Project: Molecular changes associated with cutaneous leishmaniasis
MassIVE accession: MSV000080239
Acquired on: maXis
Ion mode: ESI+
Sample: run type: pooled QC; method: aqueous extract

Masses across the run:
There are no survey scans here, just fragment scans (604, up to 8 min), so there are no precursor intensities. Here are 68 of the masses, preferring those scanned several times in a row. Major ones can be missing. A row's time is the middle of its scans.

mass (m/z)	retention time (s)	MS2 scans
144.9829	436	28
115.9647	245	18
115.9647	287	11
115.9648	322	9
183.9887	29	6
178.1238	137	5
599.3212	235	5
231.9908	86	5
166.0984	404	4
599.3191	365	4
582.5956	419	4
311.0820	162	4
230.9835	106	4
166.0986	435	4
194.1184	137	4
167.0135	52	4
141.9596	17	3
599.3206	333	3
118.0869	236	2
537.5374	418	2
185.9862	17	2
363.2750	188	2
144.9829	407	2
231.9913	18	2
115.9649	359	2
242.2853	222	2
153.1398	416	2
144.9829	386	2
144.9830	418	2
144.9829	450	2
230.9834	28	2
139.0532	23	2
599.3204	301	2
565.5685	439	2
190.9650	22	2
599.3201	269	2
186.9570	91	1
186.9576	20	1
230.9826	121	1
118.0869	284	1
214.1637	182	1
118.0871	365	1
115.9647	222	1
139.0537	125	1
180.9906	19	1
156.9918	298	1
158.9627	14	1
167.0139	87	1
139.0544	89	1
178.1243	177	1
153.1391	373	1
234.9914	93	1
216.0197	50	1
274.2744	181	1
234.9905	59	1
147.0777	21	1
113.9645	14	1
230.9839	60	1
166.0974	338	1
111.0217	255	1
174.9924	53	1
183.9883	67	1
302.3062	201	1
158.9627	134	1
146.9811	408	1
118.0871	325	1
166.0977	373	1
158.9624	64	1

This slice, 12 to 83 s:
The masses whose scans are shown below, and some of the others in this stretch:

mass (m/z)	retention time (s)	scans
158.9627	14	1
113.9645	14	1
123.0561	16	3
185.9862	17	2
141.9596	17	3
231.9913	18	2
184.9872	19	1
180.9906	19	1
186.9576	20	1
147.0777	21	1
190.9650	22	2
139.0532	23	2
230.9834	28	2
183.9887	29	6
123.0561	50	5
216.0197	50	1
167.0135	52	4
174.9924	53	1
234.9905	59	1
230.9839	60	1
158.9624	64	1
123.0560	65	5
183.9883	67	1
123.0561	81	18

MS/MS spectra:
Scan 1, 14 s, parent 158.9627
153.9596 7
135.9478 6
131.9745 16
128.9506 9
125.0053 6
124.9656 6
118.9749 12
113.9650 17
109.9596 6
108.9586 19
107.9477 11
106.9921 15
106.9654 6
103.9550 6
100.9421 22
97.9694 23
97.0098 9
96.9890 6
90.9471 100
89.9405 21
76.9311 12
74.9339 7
Likely salt cluster ion. Confidence 0.80.

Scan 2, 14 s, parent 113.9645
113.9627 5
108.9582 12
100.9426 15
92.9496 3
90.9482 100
Likely iron adduct ion: FeC2H4NO+. Confidence 0.96.

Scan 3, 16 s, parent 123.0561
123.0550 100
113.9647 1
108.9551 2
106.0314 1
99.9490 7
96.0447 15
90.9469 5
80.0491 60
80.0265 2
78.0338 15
Best structure, with high confidence: Nicotinamide, NC(=O)c1cccnc1 (C6H6N2O, [M+H]+). Confidence 0.96.
Fragment ions:
- 78.0338 = C5H4N+ (loss of CH3NO)
- 80.0491 = C5H6N+ (loss of HNCO)
- 96.0447 = C5H6NO+ (loss of HCN)
- 123.0550 = C6H7N2O+ precursor
Structure candidates for C6H6N2O [M+H]+, most likely first:
- 96% Nicotinamide, NC(=O)c1cccnc1
- 4% other

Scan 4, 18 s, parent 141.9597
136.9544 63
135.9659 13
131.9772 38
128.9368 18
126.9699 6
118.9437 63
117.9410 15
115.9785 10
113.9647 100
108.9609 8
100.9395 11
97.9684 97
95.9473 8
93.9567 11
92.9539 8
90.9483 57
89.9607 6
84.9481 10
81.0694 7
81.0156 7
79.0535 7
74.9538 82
Likely inorganic or metal-containing ion. Confidence 0.80.

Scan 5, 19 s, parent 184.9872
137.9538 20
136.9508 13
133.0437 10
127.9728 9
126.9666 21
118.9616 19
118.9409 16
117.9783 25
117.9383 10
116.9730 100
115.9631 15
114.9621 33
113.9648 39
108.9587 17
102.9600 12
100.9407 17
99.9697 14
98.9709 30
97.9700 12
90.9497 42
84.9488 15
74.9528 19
Formula: undetermined. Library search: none.

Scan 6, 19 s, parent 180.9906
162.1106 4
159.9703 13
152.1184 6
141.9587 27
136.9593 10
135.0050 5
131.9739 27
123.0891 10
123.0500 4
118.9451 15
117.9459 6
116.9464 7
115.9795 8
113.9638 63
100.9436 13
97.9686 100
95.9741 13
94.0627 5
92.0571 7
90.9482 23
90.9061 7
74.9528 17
Likely inorganic or metal-containing ion. Confidence 0.80.

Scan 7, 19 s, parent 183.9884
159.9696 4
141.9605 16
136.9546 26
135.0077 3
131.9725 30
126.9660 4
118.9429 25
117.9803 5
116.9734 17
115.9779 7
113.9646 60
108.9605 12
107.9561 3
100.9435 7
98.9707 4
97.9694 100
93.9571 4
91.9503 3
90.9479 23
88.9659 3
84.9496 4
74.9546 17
Likely inorganic or metal-containing ion. Confidence 0.80.

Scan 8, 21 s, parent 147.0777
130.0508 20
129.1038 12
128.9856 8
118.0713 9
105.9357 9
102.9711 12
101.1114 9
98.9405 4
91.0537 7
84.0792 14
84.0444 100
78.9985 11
[M+H]+ of C5H10N2O3, probably Glutamine, NC(=O)CCC(N)C(=O)O. A better scan would help confirm this. Confidence 0.81.
Fragment ions:
- 84.0444 = C4H6NO+ (loss of CH5NO2)
- 130.0508 = C5H8NO3+ (loss of NH3)
Structure candidates for C5H10N2O3 [M+H]+, most likely first:
- 81% Glutamine, NC(=O)CCC(N)C(=O)O
- 19% other

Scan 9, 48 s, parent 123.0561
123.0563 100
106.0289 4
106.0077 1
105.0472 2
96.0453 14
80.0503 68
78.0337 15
Best structure, with high confidence: Nicotinamide, NC(=O)c1cccnc1 (C6H6N2O, [M+H]+). Confidence 0.90. Class: Pyridines and derivatives.
Fragment ions:
- 78.0337 = C5H4N+ (loss of CH3NO)
- 80.0503 = C5H6N+ (loss of HNCO)
- 96.0453 = C5H6NO+ (loss of HCN)
- 106.0289 = C6H4NO+ (loss of NH3)
- 123.0563 = C6H7N2O+ precursor
Structure candidates for C6H6N2O [M+H]+, most likely first:
- 90% Nicotinamide, NC(=O)c1cccnc1
- 10% other

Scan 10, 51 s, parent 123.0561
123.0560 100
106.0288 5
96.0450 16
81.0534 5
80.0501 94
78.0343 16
Best structure, with high confidence: Nicotinamide, NC(=O)c1cccnc1 (C6H6N2O, [M+H]+). Confidence 0.91. Class: Pyridines and derivatives.
Fragment ions:
- 78.0343 = C5H4N+ (loss of CH3NO)
- 80.0501 = C5H6N+ (loss of HNCO)
- 96.0450 = C5H6NO+ (loss of HCN)
- 106.0288 = C6H4NO+ (loss of NH3)
- 123.0560 = C6H7N2O+ precursor
Structure candidates for C6H6N2O [M+H]+, most likely first:
- 91% Nicotinamide, NC(=O)c1cccnc1
- 9% other

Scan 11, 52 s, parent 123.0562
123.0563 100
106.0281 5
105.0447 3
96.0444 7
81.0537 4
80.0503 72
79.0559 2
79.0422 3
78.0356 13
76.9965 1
Best structure, with high confidence: Nicotinamide, NC(=O)c1cccnc1 (C6H6N2O, [M+H]+). Confidence 0.90. Class: Pyridines and derivatives.
Fragment ions:
- 78.0356 = C5H4N+ (loss of CH3NO)
- 80.0503 = C5H6N+ (loss of HNCO)
- 96.0444 = C5H6NO+ (loss of HCN)
- 106.0281 = C6H4NO+ (loss of NH3)
- 123.0563 = C6H7N2O+ precursor
Structure candidates for C6H6N2O [M+H]+, most likely first:
- 90% Nicotinamide, NC(=O)c1cccnc1
- 10% other

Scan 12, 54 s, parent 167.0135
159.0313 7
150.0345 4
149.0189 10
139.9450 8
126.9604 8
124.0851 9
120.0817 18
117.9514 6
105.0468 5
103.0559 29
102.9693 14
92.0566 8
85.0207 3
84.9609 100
Likely inorganic or metal-containing ion. Confidence 0.80.

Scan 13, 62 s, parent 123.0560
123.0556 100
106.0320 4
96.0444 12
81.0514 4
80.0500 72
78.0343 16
Best structure, with high confidence: Nicotinamide, NC(=O)c1cccnc1 (C6H6N2O, [M+H]+). Confidence 0.90. Class: Pyridines and derivatives.
Fragment ions:
- 78.0343 = C5H4N+ (loss of CH3NO)
- 80.0500 = C5H6N+ (loss of HNCO)
- 96.0444 = C5H6NO+ (loss of HCN)
- 123.0556 = C6H7N2O+ precursor
Structure candidates for C6H6N2O [M+H]+, most likely first:
- 90% Nicotinamide, NC(=O)c1cccnc1
- 10% other

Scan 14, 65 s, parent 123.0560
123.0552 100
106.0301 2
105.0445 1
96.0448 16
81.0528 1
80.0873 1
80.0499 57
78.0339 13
Best structure, with high confidence: Nicotinamide, NC(=O)c1cccnc1 (C6H6N2O, [M+H]+). Confidence 0.91. Class: Pyridines and derivatives.
Fragment ions:
- 78.0339 = C5H4N+ (loss of CH3NO)
- 80.0499 = C5H6N+ (loss of HNCO)
- 96.0448 = C5H6NO+ (loss of HCN)
- 123.0552 = C6H7N2O+ precursor
Structure candidates for C6H6N2O [M+H]+, most likely first:
- 91% Nicotinamide, NC(=O)c1cccnc1
- 9% other

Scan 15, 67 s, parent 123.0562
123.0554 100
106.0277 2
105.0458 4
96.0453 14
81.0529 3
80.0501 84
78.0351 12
Best structure, with high confidence: Nicotinamide, NC(=O)c1cccnc1 (C6H6N2O, [M+H]+). Confidence 0.91. Class: Pyridines and derivatives.
Fragment ions:
- 78.0351 = C5H4N+ (loss of CH3NO)
- 80.0501 = C5H6N+ (loss of HNCO)
- 96.0453 = C5H6NO+ (loss of HCN)
- 105.0458 = C6H5N2+ (loss of H2O)
- 123.0554 = C6H7N2O+ precursor
Structure candidates for C6H6N2O [M+H]+, most likely first:
- 91% Nicotinamide, NC(=O)c1cccnc1
- 9% other

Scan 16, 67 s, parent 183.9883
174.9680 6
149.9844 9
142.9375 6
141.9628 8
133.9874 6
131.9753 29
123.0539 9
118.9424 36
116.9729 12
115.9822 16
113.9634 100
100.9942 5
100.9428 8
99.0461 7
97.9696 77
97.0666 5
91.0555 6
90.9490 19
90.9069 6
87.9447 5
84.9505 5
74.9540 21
Likely inorganic or metal-containing ion. Confidence 0.80.

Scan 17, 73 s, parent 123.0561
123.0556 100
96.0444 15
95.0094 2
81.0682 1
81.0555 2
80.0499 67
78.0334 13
Best structure, with high confidence: Nicotinamide, NC(=O)c1cccnc1 (C6H6N2O, [M+H]+). Confidence 0.90. Class: Pyridines and derivatives.
Fragment ions:
- 78.0334 = C5H4N+ (loss of CH3NO)
- 80.0499 = C5H6N+ (loss of HNCO)
- 96.0444 = C5H6NO+ (loss of HCN)
- 123.0556 = C6H7N2O+ precursor
Structure candidates for C6H6N2O [M+H]+, most likely first:
- 90% Nicotinamide, NC(=O)c1cccnc1
- 10% other

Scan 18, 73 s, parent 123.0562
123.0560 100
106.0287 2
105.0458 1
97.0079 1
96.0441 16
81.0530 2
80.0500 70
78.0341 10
Best structure, with high confidence: Nicotinamide, NC(=O)c1cccnc1 (C6H6N2O, [M+H]+). Confidence 0.91. Class: Pyridines and derivatives.
Fragment ions:
- 78.0341 = C5H4N+ (loss of CH3NO)
- 80.0500 = C5H6N+ (loss of HNCO)
- 96.0441 = C5H6NO+ (loss of HCN)
- 123.0560 = C6H7N2O+ precursor
Structure candidates for C6H6N2O [M+H]+, most likely first:
- 91% Nicotinamide, NC(=O)c1cccnc1
- 9% other

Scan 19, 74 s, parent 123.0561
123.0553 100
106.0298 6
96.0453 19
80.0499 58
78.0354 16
Best structure, with high confidence: Nicotinamide, NC(=O)c1cccnc1 (C6H6N2O, [M+H]+). Confidence 0.90. Class: Pyridines and derivatives.
Fragment ions:
- 78.0354 = C5H4N+ (loss of CH3NO)
- 80.0499 = C5H6N+ (loss of HNCO)
- 96.0453 = C5H6NO+ (loss of HCN)
- 106.0298 = C6H4NO+ (loss of NH3)
- 123.0553 = C6H7N2O+ precursor
Structure candidates for C6H6N2O [M+H]+, most likely first:
- 90% Nicotinamide, NC(=O)c1cccnc1
- 10% other

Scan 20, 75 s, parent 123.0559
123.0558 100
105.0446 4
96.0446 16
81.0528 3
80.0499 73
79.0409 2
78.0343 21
Best structure, with high confidence: Nicotinamide, NC(=O)c1cccnc1 (C6H6N2O, [M+H]+). Confidence 0.91. Class: Pyridines and derivatives.
Fragment ions:
- 78.0343 = C5H4N+ (loss of CH3NO)
- 80.0499 = C5H6N+ (loss of HNCO)
- 96.0446 = C5H6NO+ (loss of HCN)
- 105.0446 = C6H5N2+ (loss of H2O)
- 123.0558 = C6H7N2O+ precursor
Structure candidates for C6H6N2O [M+H]+, most likely first:
- 91% Nicotinamide, NC(=O)c1cccnc1
- 9% other

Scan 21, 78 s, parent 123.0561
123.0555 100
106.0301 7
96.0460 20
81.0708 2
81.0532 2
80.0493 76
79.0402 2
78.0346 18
Best structure, with high confidence: Nicotinamide, NC(=O)c1cccnc1 (C6H6N2O, [M+H]+). Confidence 0.91. Class: Pyridines and derivatives.
Fragment ions:
- 78.0346 = C5H4N+ (loss of CH3NO)
- 80.0493 = C5H6N+ (loss of HNCO)
- 96.0460 = C5H6NO+ (loss of HCN)
- 106.0301 = C6H4NO+ (loss of NH3)
- 123.0555 = C6H7N2O+ precursor
Structure candidates for C6H6N2O [M+H]+, most likely first:
- 91% Nicotinamide, NC(=O)c1cccnc1
- 9% other

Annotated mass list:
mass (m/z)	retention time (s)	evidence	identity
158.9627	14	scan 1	probably a salt cluster ion
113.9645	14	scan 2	probably an iron adduct ion
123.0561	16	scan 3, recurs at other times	Nicotinamide, C6H6N2O [M+H]+ (perhaps background, or a peak's tail)
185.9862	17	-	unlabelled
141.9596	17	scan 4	probably an inorganic or metal-containing ion
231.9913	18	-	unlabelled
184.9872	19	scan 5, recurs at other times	unlabelled (perhaps background, or a peak's tail)
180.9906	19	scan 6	probably an inorganic or metal-containing ion
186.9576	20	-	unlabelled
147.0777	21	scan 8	likely Glutamine, C5H10N2O3 [M+H]+
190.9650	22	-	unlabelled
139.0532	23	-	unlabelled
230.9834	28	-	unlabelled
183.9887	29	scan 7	probably an inorganic or metal-containing ion
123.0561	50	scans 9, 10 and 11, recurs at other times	Nicotinamide, C6H6N2O [M+H]+ (perhaps background, or a peak's tail)
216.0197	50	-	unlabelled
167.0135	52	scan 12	probably an inorganic or metal-containing ion
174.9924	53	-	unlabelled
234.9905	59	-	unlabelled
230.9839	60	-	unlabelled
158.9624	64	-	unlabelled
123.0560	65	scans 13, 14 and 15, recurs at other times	Nicotinamide, C6H6N2O [M+H]+ (perhaps background, or a peak's tail)
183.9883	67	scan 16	probably an inorganic or metal-containing ion
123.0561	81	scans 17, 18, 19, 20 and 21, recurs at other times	Nicotinamide, C6H6N2O [M+H]+ (perhaps background, or a peak's tail)